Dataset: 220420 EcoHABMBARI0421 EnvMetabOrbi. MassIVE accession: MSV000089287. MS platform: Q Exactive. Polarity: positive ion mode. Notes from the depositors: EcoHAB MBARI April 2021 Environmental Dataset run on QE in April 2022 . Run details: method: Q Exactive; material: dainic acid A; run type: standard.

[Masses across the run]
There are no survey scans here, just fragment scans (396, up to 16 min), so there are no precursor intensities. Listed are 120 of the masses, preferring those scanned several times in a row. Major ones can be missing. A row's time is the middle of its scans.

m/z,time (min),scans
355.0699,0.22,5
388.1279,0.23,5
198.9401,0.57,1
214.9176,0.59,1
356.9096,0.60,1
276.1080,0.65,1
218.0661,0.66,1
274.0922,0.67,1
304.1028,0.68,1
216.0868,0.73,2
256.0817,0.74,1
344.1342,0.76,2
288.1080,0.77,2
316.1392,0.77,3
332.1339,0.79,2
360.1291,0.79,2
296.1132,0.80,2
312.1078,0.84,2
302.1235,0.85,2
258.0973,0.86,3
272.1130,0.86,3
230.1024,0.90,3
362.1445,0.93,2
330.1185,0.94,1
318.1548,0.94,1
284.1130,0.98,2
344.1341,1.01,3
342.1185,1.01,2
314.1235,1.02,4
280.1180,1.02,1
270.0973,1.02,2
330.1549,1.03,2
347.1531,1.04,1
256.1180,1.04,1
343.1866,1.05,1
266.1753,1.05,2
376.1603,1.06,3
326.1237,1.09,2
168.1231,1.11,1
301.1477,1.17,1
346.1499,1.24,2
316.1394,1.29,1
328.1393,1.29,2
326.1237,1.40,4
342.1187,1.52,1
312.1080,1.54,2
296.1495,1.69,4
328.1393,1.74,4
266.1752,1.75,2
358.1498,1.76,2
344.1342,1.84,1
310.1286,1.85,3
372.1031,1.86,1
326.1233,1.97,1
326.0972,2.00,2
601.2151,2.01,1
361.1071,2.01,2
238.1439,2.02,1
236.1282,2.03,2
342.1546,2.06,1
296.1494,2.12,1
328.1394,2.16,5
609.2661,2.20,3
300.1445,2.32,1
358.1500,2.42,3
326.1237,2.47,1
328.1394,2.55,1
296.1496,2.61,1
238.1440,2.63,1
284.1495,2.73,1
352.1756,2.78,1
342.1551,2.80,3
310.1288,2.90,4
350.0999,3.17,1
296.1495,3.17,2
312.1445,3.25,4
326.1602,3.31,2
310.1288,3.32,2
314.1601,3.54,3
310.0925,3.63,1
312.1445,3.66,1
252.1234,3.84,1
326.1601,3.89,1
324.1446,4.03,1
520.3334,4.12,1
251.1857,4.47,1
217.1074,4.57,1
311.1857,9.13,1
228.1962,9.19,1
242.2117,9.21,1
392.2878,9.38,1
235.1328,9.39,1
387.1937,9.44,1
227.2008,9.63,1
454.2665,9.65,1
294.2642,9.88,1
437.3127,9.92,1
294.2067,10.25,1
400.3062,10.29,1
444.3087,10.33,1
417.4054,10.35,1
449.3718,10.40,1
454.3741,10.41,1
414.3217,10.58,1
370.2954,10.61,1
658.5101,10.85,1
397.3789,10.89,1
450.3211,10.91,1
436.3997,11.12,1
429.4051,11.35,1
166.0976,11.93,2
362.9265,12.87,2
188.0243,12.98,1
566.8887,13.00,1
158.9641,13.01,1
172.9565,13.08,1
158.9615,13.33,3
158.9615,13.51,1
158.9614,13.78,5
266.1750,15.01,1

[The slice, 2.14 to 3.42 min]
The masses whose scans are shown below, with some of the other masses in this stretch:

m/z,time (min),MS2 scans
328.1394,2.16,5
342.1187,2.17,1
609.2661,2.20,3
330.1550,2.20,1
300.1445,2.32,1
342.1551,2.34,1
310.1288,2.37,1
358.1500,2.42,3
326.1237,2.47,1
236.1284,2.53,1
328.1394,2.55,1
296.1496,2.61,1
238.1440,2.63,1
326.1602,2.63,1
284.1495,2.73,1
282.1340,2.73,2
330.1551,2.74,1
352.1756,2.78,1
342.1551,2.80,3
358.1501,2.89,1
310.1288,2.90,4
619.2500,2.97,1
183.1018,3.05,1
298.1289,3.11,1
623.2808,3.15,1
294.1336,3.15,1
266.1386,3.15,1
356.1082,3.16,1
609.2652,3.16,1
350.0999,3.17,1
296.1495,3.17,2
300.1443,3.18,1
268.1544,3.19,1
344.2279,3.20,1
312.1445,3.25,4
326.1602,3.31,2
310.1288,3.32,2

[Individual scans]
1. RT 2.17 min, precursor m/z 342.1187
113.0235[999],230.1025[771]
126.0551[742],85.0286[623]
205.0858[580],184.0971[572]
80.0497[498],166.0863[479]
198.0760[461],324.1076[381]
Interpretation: C15H20NO8+; most likely C15H19NO8 as [M+H]+. No structure assigned. Estimated probability 0.92.
Peaks: 80.0497 C5H6N+; 85.0286 C4H5O2+; 113.0235 C5H5O3+; 126.0551 C6H8NO2+; 166.0863 C9H12NO2+; 184.0971 C9H14NO3+; 198.0760 C9H12NO4+; 205.0858 C12H13O3+; 230.1025 C10H16NO5+; 324.1076 C15H18NO7+

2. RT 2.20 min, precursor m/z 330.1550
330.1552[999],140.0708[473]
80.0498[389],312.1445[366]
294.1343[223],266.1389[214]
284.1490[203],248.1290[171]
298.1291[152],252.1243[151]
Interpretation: Composition C15H24NO7+; not identified further. Estimated probability 0.99.
Peaks: 80.0498 C5H6N+; 140.0708 C7H10NO2+; 248.1290 C14H18NO3+; 252.1243 C13H18NO4+; 266.1389 C14H20NO4+; 284.1490 C14H22NO5+; 294.1343 C15H20NO5+; 298.1291 C14H20NO6+; 312.1445 C15H22NO6+; 330.1552 precursor

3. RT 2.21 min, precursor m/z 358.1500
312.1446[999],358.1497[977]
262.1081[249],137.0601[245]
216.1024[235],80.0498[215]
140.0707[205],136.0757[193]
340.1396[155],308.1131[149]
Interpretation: C16H24NO8+; most likely C16H23NO8 as [M+H]+. No structure assigned. Estimated probability 0.90.
Peaks: 80.0498 C5H6N+; 136.0757 C8H10NO+; 137.0601 C8H9O2+; 140.0707 C7H10NO2+; 216.1024 C13H14NO2+; 262.1081 C14H16NO4+; 308.1131 C15H18NO6+; 312.1446 C15H22NO6+; 340.1396 C16H22NO7+; 358.1497 precursor

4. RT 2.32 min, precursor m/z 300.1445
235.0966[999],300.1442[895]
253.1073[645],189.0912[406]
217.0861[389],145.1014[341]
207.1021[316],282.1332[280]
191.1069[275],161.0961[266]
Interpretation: Composition C14H22NO6+; not identified further. Estimated probability 0.99.
Peaks: 145.1014 C11H13+; 161.0961 C11H13O+; 189.0912 C12H13O2+; 191.1069 C12H15O2+; 207.1021 C12H15O3+; 217.0861 C13H13O3+; 235.0966 C13H15O4+; 253.1073 C13H17O5+; 282.1332 C14H20NO5+; 300.1442 precursor

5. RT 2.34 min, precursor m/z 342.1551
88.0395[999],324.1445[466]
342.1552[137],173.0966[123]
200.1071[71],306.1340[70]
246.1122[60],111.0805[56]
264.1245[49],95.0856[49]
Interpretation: Composition C16H24NO7+; not identified further. Estimated probability 1.00. Class: Carboxylic acids and derivatives.
Peaks: 88.0395 C3H6NO2+; 95.0856 C7H11+; 111.0805 C7H11O+; 173.0966 C12H13O+; 200.1071 C13H14NO+; 246.1122 C14H16NO3+; 306.1340 C16H20NO5+; 324.1445 C16H22NO6+; 342.1552 precursor

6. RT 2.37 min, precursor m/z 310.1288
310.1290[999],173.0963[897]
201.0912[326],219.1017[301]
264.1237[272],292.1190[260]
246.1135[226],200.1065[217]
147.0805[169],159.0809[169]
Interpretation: Composition C15H20NO6+; not identified further. Estimated probability 1.00.
Peaks: 147.0805 C10H11O+; 159.0809 C11H11O+; 173.0963 C12H13O+; 200.1065 C13H14NO+; 201.0912 C13H13O2+; 219.1017 C13H15O3+; 246.1135 C14H16NO3+; 264.1237 C14H18NO4+; 292.1190 C15H18NO5+; 310.1290 precursor

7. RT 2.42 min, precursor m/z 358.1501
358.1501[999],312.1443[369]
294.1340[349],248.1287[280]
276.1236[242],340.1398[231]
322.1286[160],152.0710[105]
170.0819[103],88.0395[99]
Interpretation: Composition C16H24NO8+; not identified further. Estimated probability 1.00. Class: Carboxylic acids and derivatives.
Peaks: 88.0395 C3H6NO2+; 152.0710 C8H10NO2+; 170.0819 C8H12NO3+; 248.1287 C14H18NO3+; 276.1236 C15H18NO4+; 294.1340 C15H20NO5+; 312.1443 C15H22NO6+; 322.1286 C16H20NO6+; 340.1398 C16H22NO7+; 358.1501 precursor

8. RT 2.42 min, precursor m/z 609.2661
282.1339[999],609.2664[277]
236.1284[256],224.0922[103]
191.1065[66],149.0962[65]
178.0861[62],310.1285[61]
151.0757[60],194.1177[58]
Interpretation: Ion formula probably C29H41N2O12+. Estimated probability 0.51.
Peaks: 149.0962 C10H13O+; 151.0757 C9H11O2+; 178.0861 C10H12NO2+; 191.1065 C12H15O2+; 194.1177 C11H16NO2+; 224.0922 C11H14NO4+; 236.1284 C13H18NO3+; 282.1339 C14H20NO5+; 310.1285 C15H20NO6+; 609.2664 precursor

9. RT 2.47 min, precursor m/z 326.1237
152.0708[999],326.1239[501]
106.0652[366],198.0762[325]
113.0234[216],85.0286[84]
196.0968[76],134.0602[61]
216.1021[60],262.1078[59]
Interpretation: C15H20NO7+; most likely C15H19NO7 as [M+H]+. No structure assigned. Estimated probability 0.84.
Peaks: 85.0286 C4H5O2+; 106.0652 C7H8N+; 113.0234 C5H5O3+; 134.0602 C8H8NO+; 152.0708 C8H10NO2+; 196.0968 C10H14NO3+; 198.0762 C9H12NO4+; 216.1021 C13H14NO2+; 262.1078 C14H16NO4+; 326.1239 precursor

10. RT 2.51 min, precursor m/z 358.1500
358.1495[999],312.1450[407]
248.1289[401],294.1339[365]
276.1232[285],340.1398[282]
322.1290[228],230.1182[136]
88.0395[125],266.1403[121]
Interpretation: C16H24NO8+; most likely C16H23NO8 as [M+H]+. No structure assigned. Estimated probability 0.75. Class: Carboxylic acids and derivatives.
Peaks: 88.0395 C3H6NO2+; 230.1182 C14H16NO2+; 248.1289 C14H18NO3+; 276.1232 C15H18NO4+; 294.1339 C15H20NO5+; 312.1450 C15H22NO6+; 322.1290 C16H20NO6+; 340.1398 C16H22NO7+; 358.1495 precursor

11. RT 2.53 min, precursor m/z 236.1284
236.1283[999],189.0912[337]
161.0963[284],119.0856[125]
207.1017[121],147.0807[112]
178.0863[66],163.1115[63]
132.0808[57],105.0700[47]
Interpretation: C13H18NO3+; most likely C13H17NO3 as [M+H]+. No structure assigned. Estimated probability 0.84.
Peaks: 105.0700 C8H9+; 119.0856 C9H11+; 132.0808 C9H10N+; 147.0807 C10H11O+; 161.0963 C11H13O+; 163.1115 C11H15O+; 178.0863 C10H12NO2+; 189.0912 C12H13O2+; 207.1017 C12H15O3+; 236.1283 precursor

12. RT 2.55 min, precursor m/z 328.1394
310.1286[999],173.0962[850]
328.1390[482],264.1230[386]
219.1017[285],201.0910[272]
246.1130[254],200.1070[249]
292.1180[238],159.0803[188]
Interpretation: C15H22NO7+; most likely C15H21NO7 as [M+H]+. No structure assigned. Estimated probability 0.94. Class: Carboxylic acids and derivatives.
Peaks: 159.0803 C11H11O+; 173.0962 C12H13O+; 200.1070 C13H14NO+; 201.0910 C13H13O2+; 219.1017 C13H15O3+; 246.1130 C14H16NO3+; 264.1230 C14H18NO4+; 292.1180 C15H18NO5+; 310.1286 C15H20NO6+; 328.1390 precursor

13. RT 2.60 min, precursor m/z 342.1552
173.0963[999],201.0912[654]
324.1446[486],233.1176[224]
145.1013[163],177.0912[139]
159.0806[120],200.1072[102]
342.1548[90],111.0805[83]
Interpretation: C16H24NO7+; most likely C16H23NO7 as [M+H]+. No structure assigned. Estimated probability 0.76.
Peaks: 111.0805 C7H11O+; 145.1013 C11H13+; 159.0806 C11H11O+; 173.0963 C12H13O+; 177.0912 C11H13O2+; 200.1072 C13H14NO+; 201.0912 C13H13O2+; 233.1176 C14H17O3+; 324.1446 C16H22NO6+; 342.1548 precursor

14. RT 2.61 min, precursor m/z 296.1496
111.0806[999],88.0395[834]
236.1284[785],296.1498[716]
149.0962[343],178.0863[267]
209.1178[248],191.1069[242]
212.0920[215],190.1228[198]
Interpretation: Composition C15H22NO5+; not identified further. Estimated probability 0.98.
Peaks: 88.0395 C3H6NO2+; 111.0806 C7H11O+; 149.0962 C10H13O+; 178.0863 C10H12NO2+; 190.1228 C12H16NO+; 191.1069 C12H15O2+; 209.1178 C12H17O3+; 212.0920 C10H14NO4+; 236.1284 C13H18NO3+; 296.1498 precursor

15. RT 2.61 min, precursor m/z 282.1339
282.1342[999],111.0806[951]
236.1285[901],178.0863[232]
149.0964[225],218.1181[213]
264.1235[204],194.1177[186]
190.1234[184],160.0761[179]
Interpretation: C14H20NO5+; most likely C14H19NO5 as [M+H]+. No structure assigned. Estimated probability 0.92.
Peaks: 111.0806 C7H11O+; 149.0964 C10H13O+; 160.0761 C10H10NO+; 178.0863 C10H12NO2+; 190.1234 C12H16NO+; 194.1177 C11H16NO2+; 218.1181 C13H16NO2+; 236.1285 C13H18NO3+; 264.1235 C14H18NO4+; 282.1342 precursor
Possible structures for C14H19NO5 [M+H]+ (probability): CC(=O)C=CC=C(C)C1CNC(C(=O)O)C1CC(=O)O (in silico) (22%); not listed (78%)

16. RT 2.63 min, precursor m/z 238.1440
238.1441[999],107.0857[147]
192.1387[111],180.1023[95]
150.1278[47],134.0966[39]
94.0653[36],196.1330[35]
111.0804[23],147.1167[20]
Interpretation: C13H20NO3+; most likely C13H19NO3 as [M+H]+. No structure assigned. Estimated probability 0.96. Class: Carboxylic acids and derivatives.
Peaks: 94.0653 C6H8N+; 107.0857 C8H11+; 111.0804 C7H11O+; 134.0966 C9H12N+; 147.1167 C11H15+; 150.1278 C10H16N+; 180.1023 C10H14NO2+; 192.1387 C12H18NO+; 196.1330 C11H18NO2+; 238.1441 precursor

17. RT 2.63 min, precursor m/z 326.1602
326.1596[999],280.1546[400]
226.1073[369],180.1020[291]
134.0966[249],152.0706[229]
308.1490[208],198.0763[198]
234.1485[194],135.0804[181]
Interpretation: C16H24NO6+; most likely C16H23NO6 as [M+H]+. No structure assigned. Estimated probability 0.90. Class: Carboxylic acids and derivatives.
Peaks: 134.0966 C9H12N+; 135.0804 C9H11O+; 152.0706 C8H10NO2+; 180.1020 C10H14NO2+; 198.0763 C9H12NO4+; 226.1073 C11H16NO4+; 234.1485 C14H20NO2+; 280.1546 C15H22NO4+; 308.1490 C16H22NO5+; 326.1596 precursor

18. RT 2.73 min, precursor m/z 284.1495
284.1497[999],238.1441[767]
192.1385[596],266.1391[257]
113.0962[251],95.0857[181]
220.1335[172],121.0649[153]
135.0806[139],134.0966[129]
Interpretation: Composition C14H22NO5+; not identified further. Estimated probability 1.00. Class: Carboxylic acids and derivatives.
Peaks: 95.0857 C7H11+; 113.0962 C7H13O+; 121.0649 C8H9O+; 134.0966 C9H12N+; 135.0806 C9H11O+; 192.1385 C12H18NO+; 220.1335 C13H18NO2+; 238.1441 C13H20NO3+; 266.1391 C14H20NO4+; 284.1497 precursor

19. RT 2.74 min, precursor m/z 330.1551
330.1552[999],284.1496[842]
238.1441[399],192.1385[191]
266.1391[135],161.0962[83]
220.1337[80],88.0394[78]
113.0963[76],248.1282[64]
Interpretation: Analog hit: 3-Pyrrolidineacetic acid, 2-carboxy-4-[(1Z,3E,5R)-5-carboxy-1-methyl-1,3-hexadien-1-yl]-, (2S,3S,4S)- | CC(=CC=CC(C)C(=O)O)C1CNC(C(=O)O)C1CC(=O)O | [M+H]+ | delta +18.0106 | +H2O. That gives C15H24NO7+. The scaffold is a hypothesis.
Peaks: 88.0394 C3H6NO2+; 113.0963 C7H13O+; 161.0962 C11H13O+; 192.1385 C12H18NO+; 220.1337 C13H18NO2+; 238.1441 C13H20NO3+; 248.1282 C14H18NO3+; 266.1391 C14H20NO4+; 284.1496 C14H22NO5+; 330.1552 precursor

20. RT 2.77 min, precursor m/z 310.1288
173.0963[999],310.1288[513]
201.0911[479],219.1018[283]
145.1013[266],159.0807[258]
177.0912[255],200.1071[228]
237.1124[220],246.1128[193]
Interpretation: Composition C15H20NO6+; not identified further. Estimated probability 1.00.
Peaks: 145.1013 C11H13+; 159.0807 C11H11O+; 173.0963 C12H13O+; 177.0912 C11H13O2+; 200.1071 C13H14NO+; 201.0911 C13H13O2+; 219.1018 C13H15O3+; 237.1124 C13H17O4+; 246.1128 C14H16NO3+; 310.1288 precursor

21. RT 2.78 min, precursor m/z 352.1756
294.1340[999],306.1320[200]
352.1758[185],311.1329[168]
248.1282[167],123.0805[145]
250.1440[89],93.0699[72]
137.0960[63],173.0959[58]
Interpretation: Ion formula probably C18H26NO6+. Estimated probability 0.83.
Peaks: 93.0699 C7H9+; 123.0805 C8H11O+; 137.0960 C9H13O+; 173.0959 C12H13O+; 248.1282 C14H18NO3+; 250.1440 C14H20NO3+; 294.1340 C15H20NO5+; 352.1758 precursor

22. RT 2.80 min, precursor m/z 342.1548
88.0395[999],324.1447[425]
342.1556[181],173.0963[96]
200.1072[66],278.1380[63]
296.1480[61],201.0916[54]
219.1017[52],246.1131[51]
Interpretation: Composition C16H24NO7+; not identified further. Estimated probability 1.00. Class: Carboxylic acids and derivatives.
Peaks: 88.0395 C3H6NO2+; 173.0963 C12H13O+; 200.1072 C13H14NO+; 201.0916 C13H13O2+; 219.1017 C13H15O3+; 246.1131 C14H16NO3+; 324.1447 C16H22NO6+; 342.1556 precursor

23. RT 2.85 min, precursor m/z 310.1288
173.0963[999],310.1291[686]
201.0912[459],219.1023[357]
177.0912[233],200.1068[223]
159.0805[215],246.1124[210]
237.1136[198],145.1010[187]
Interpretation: Composition C15H20NO6+; not identified further. Estimated probability 1.00.
Peaks: 145.1010 C11H13+; 159.0805 C11H11O+; 173.0963 C12H13O+; 177.0912 C11H13O2+; 200.1068 C13H14NO+; 201.0912 C13H13O2+; 219.1023 C13H15O3+; 246.1124 C14H16NO3+; 310.1291 precursor

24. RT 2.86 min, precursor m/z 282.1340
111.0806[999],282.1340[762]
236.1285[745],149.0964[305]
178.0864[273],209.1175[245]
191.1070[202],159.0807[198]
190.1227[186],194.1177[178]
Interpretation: C14H20NO5+; most likely C14H19NO5 as [M+H]+. No structure assigned. Estimated probability 0.92.
Peaks: 111.0806 C7H11O+; 149.0964 C10H13O+; 159.0807 C11H11O+; 178.0864 C10H12NO2+; 190.1227 C12H16NO+; 191.1070 C12H15O2+; 194.1177 C11H16NO2+; 209.1175 C12H17O3+; 236.1285 C13H18NO3+; 282.1340 precursor
Possible structures for C14H19NO5 [M+H]+ (probability): CC(=O)C=CC=C(C)C1CNC(C(=O)O)C1CC(=O)O (in silico) (22%); not listed (78%)

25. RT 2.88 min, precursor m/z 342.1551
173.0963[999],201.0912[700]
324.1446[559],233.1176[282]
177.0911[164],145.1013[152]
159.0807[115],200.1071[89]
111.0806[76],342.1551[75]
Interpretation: C16H24NO7+; most likely C16H23NO7 as [M+H]+. No structure assigned. Estimated probability 0.76.
Peaks: 111.0806 C7H11O+; 145.1013 C11H13+; 159.0807 C11H11O+; 173.0963 C12H13O+; 177.0911 C11H13O2+; 200.1071 C13H14NO+; 201.0912 C13H13O2+; 233.1176 C14H17O3+; 324.1446 C16H22NO6+; 342.1551 precursor

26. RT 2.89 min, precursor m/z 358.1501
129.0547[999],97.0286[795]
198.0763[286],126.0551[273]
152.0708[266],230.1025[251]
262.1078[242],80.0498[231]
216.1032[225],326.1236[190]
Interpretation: Composition C16H24NO8+; not identified further. Estimated probability 1.00. Class: Carboxylic acids and derivatives.
Peaks: 80.0498 C5H6N+; 97.0286 C5H5O2+; 126.0551 C6H8NO2+; 129.0547 C6H9O3+; 152.0708 C8H10NO2+; 198.0763 C9H12NO4+; 230.1025 C10H16NO5+; 262.1078 C14H16NO4+; 326.1236 C15H20NO7+

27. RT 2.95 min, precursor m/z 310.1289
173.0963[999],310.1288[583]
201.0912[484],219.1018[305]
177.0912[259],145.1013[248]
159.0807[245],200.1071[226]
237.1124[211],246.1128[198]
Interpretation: Composition C15H20NO6+; not identified further. Estimated probability 1.00.
Peaks: 145.1013 C11H13+; 159.0807 C11H11O+; 173.0963 C12H13O+; 177.0912 C11H13O2+; 200.1071 C13H14NO+; 201.0912 C13H13O2+; 219.1018 C13H15O3+; 237.1124 C13H17O4+; 246.1128 C14H16NO3+; 310.1288 precursor

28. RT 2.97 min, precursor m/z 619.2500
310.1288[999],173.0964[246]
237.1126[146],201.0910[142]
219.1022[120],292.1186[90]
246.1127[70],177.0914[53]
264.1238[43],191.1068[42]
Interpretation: Possibly a dimer of the ion at 310.1288. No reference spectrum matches. Formula candidates: C30H39N2O12+ 0.34.

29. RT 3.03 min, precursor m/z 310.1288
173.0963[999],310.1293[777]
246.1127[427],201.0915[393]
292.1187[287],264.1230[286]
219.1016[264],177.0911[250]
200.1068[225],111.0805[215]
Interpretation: Composition C15H20NO6+; not identified further. Estimated probability 1.00.
Peaks: 111.0805 C7H11O+; 173.0963 C12H13O+; 177.0911 C11H13O2+; 200.1068 C13H14NO+; 201.0915 C13H13O2+; 219.1016 C13H15O3+; 246.1127 C14H16NO3+; 264.1230 C14H18NO4+; 292.1187 C15H18NO5+; 310.1293 precursor

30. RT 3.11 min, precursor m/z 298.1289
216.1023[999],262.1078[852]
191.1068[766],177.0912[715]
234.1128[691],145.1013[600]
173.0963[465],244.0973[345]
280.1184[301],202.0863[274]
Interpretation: C14H20NO6+; most likely C14H19NO6 as [M+H]+. No structure assigned. Estimated probability 0.92.
Peaks: 145.1013 C11H13+; 173.0963 C12H13O+; 177.0912 C11H13O2+; 191.1068 C12H15O2+; 202.0863 C12H12NO2+; 216.1023 C13H14NO2+; 234.1128 C13H16NO3+; 244.0973 C14H14NO3+; 262.1078 C14H16NO4+; 280.1184 C14H18NO5+

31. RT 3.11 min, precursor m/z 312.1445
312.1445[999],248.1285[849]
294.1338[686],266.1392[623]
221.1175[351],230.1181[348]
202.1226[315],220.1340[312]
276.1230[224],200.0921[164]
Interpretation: Formula C15H21NO6, ion [M+H]+. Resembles 3-Pyrrolidineacetic acid, 2-carboxy-4-[(1Z,3E,5R)-5-carboxy-1-methyl-1,3-hexadien-1-yl]-, (2S,3S,4S)- (C(=CC=C(C)C1CNC(C(=O)O)C1CC(=O)O)C(C)C(=O)O) but not peak for peak; possibly an isomer. Compound class: Carboxylic acids and derivatives.
Peaks: 202.1226 C13H16NO+; 220.1340 C13H18NO2+; 221.1175 C13H17O3+; 230.1181 C14H16NO2+; 248.1285 C14H18NO3+; 266.1392 C14H20NO4+; 276.1230 C15H18NO4+; 294.1338 C15H20NO5+; 312.1445 precursor

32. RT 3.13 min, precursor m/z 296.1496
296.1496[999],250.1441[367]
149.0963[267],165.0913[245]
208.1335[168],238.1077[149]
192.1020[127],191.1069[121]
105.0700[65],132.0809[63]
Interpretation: C15H22NO5+; most likely C15H21NO5 as [M+H]+. No structure assigned. Estimated probability 0.88.
Peaks: 105.0700 C8H9+; 132.0809 C9H10N+; 149.0963 C10H13O+; 165.0913 C10H13O2+; 191.1069 C12H15O2+; 192.1020 C11H14NO2+; 208.1335 C12H18NO2+; 238.1077 C12H16NO4+; 250.1441 C14H20NO3+; 296.1496 precursor

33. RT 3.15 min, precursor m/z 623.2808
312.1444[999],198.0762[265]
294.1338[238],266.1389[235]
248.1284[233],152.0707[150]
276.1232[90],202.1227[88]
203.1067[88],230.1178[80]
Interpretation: C30H43N2O12+; most likely C15H21NO6 as [2M+H]+. No structure assigned. This ion alone may not settle the call. Estimated probability 0.74.
Peaks: 152.0707 C8H10NO2+; 198.0762 C9H12NO4+; 202.1227 C13H16NO+; 203.1067 C13H15O2+; 230.1178 C14H16NO2+; 248.1284 C14H18NO3+; 266.1389 C14H20NO4+; 276.1232 C15H18NO4+; 294.1338 C15H20NO5+; 312.1444 C15H22NO6+

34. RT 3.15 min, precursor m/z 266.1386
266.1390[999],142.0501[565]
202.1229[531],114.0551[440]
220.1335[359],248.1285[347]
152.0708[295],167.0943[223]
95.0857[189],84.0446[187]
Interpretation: Composition C14H20NO4+; not identified further. Estimated probability 0.99.
Peaks: 84.0446 C4H6NO+; 95.0857 C7H11+; 114.0551 C5H8NO2+; 142.0501 C6H8NO3+; 152.0708 C8H10NO2+; 167.0943 C9H13NO2+•; 202.1229 C13H16NO+; 220.1335 C13H18NO2+; 248.1285 C14H18NO3+; 266.1390 precursor

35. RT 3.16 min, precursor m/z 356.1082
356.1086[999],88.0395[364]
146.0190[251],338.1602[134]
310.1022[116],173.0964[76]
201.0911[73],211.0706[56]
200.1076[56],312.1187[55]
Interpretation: Appears at about the same time as scan 33, and the two masses fit one molecule, C15H21NO6, as [2M+H]+ there and [M+2Na-H]+ here. Without that clue: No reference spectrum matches. No formula scored well. Precursor loses CO2 to 312.1187, CH2O2 to 310.1022. Fragments with one fitting formula: 88.0395 C3H6NO2+.

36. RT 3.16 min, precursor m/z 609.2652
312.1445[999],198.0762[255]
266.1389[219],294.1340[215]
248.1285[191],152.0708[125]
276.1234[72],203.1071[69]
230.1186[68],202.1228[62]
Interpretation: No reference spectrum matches. Formula candidates: C29H41N2O12+ 0.21. Fragments with one fitting formula: 152.0708 C8H10NO2+.

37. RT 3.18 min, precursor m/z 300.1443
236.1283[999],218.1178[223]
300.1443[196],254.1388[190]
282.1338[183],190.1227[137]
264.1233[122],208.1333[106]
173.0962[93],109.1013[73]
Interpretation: C14H22NO6+; most likely C14H21NO6 as [M+H]+. No structure assigned. Estimated probability 0.81.
Peaks: 109.1013 C8H13+; 173.0962 C12H13O+; 190.1227 C12H16NO+; 208.1333 C12H18NO2+; 218.1178 C13H16NO2+; 236.1283 C13H18NO3+; 254.1388 C13H20NO4+; 264.1233 C14H18NO4+; 282.1338 C14H20NO5+; 300.1443 precursor

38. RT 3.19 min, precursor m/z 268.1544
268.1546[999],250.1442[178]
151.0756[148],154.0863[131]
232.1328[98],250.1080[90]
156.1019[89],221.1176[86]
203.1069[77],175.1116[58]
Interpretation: Composition C14H22NO4+; not identified further. Estimated probability 0.98.
Peaks: 151.0756 C9H11O2+; 154.0863 C8H12NO2+; 156.1019 C8H14NO2+; 175.1116 C12H15O+; 203.1069 C13H15O2+; 221.1176 C13H17O3+; 232.1328 C14H18NO2+; 250.1442 C14H20NO3+; 268.1546 precursor

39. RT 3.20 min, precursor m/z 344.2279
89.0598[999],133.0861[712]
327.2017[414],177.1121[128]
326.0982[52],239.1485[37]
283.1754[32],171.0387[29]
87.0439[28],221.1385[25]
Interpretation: heptaethylene glycol, OCCOCCOCCOCCOCCOCCOCCO; C14H30O8, [M+NH4]+. No standard was run. Estimated probability 0.96. Class: Organooxygen compounds.
Peaks: 89.0598 C4H9O2+ from *CCOCCO; 133.0861 C6H13O3+ from *CCOCCOCCO; 177.1121 C8H17O4+ from *CCOCCOCCOCCO; 327.2017 C14H31O8+
Possible structures for C14H30O8 [M+NH4]+ (probability): heptaethylene glycol, OCCOCCOCCOCCOCCOCCOCCO (96%); not listed (4%)

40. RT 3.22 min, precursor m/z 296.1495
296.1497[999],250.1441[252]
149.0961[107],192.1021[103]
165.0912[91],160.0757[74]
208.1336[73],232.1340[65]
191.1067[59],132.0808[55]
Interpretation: C15H22NO5+; most likely C15H21NO5 as [M+H]+. No structure assigned. Estimated probability 0.85.
Peaks: 132.0808 C9H10N+; 149.0961 C10H13O+; 160.0757 C10H10NO+; 165.0912 C10H13O2+; 191.1067 C12H15O2+; 192.1021 C11H14NO2+; 208.1336 C12H18NO2+; 232.1340 C14H18NO2+; 250.1441 C14H20NO3+; 296.1497 precursor

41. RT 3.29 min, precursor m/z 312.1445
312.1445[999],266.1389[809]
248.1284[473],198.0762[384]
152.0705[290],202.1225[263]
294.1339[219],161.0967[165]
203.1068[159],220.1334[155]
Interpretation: [M+H]+ of 3-Pyrrolidineacetic acid, 2-carboxy-4-[(1Z,3E,5R)-5-carboxy-1-methyl-1,3-hexadien-1-yl]-, (2S,3S,4S)- (C15H21NO6); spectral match. CC(=CC=CC(C)C(=O)O)C1CNC(C(=O)O)C1CC(=O)O. Belongs to Organic acids and derivatives > Carboxylic acids and derivatives.
Peaks: 152.0705 C8H10NO2+; 161.0967 C11H13O+; 198.0762 C9H12NO4+; 202.1225 C13H16NO+; 203.1068 C13H15O2+; 220.1334 C13H18NO2+; 248.1284 C14H18NO3+; 266.1389 C14H20NO4+; 294.1339 C15H20NO5+; 312.1445 precursor

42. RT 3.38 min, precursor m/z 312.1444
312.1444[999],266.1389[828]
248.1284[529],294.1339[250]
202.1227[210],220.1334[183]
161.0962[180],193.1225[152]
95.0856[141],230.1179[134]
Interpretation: Level 2: 3-Pyrrolidineacetic acid, 2-carboxy-4-[(1Z,3E,5R)-5-carboxy-1-methyl-1,3-hexadien-1-yl]-, (2S,3S,4S)- | C15H21NO6 | [M+H]+ | CC(=CC=CC(C)C(=O)O)C1CNC(C(=O)O)C1CC(=O)O. Compound class: Organic acids and derivatives > Carboxylic acids and derivatives.
Peaks: 95.0856 C7H11+; 161.0962 C11H13O+; 193.1225 C12H17O2+; 202.1227 C13H16NO+; 220.1334 C13H18NO2+; 230.1179 C14H16NO2+; 248.1284 C14H18NO3+; 266.1389 C14H20NO4+; 294.1339 C15H20NO5+; 312.1444 precursor

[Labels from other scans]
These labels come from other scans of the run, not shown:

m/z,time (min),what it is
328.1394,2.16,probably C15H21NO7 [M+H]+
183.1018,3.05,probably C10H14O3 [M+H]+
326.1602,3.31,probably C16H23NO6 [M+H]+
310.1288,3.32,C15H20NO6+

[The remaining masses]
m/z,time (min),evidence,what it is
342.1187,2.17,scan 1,probably C15H19NO8 [M+H]+
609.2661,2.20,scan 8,tentatively C29H41N2O12+
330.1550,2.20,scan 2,C15H24NO7+
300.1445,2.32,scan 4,C14H22NO6+
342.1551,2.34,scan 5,C16H24NO7+
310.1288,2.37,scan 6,C15H20NO6+
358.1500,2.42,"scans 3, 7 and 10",probably C16H23NO8 [M+H]+
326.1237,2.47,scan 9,probably C15H19NO7 [M+H]+
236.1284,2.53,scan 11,probably C13H17NO3 [M+H]+
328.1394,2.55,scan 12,probably C15H21NO7 [M+H]+
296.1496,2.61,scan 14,C15H22NO5+
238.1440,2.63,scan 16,probably C13H19NO3 [M+H]+
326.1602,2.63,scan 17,probably C16H23NO6 [M+H]+
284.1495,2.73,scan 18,C14H22NO5+
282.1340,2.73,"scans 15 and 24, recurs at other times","probably C14H19NO5 [M+H]+ (perhaps background, or a peak's tail)"
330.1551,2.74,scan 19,C15H24NO7+
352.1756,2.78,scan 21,tentatively C18H26NO6+
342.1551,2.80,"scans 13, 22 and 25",probably C16H23NO7 [M+H]+
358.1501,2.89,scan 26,C16H24NO8+
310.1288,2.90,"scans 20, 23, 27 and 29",C15H20NO6+
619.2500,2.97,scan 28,unassigned
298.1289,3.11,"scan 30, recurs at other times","probably C14H19NO6 [M+H]+ (perhaps background, or a peak's tail)"
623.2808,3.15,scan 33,probably C15H21NO6 [2M+H]+
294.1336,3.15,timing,probably [M+H-H2O]+ of the molecule that gives 623.2808 (C15H21NO6)
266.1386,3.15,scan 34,C14H20NO4+
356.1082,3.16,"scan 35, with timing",probably [M+2Na-H]+ of the molecule that gives 623.2808 (C15H21NO6)
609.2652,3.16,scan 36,unassigned
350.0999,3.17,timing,probably [M+K]+ of the molecule that gives 312.1445 (C15H21NO6)
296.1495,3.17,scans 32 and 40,probably C15H21NO5 [M+H]+
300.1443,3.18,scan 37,probably C14H21NO6 [M+H]+
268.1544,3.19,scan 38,C14H22NO4+
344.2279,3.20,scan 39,"heptaethylene glycol, C14H30O8 [M+NH4]+, usually a lab contaminant"
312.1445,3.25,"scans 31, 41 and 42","putatively 3-Pyrrolidineacetic acid, 2-carboxy-4-[(1Z,3E,5R)-5-carboxy-1-methyl-1,3-hexadien-1-yl]-, (2S,3S,4S)-, C15H21NO6 [M+H]+"

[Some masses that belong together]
- At 3.15 min, 3 masses probably come from one molecule, C15H21NO6: 623.2808 [2M+H]+, 294.1336 [M+H-H2O]+ and 356.1082 [M+2Na-H]+.
- At 3.25 min, 2 masses probably come from one molecule, putatively 3-Pyrrolidineacetic acid, 2-carboxy-4-[(1Z,3E,5R)-5-carboxy-1-methyl-1,3-hexadien-1-yl]-, (2S,3S,4S)- (C15H21NO6): 312.1445 [M+H]+ and 350.0999 [M+K]+.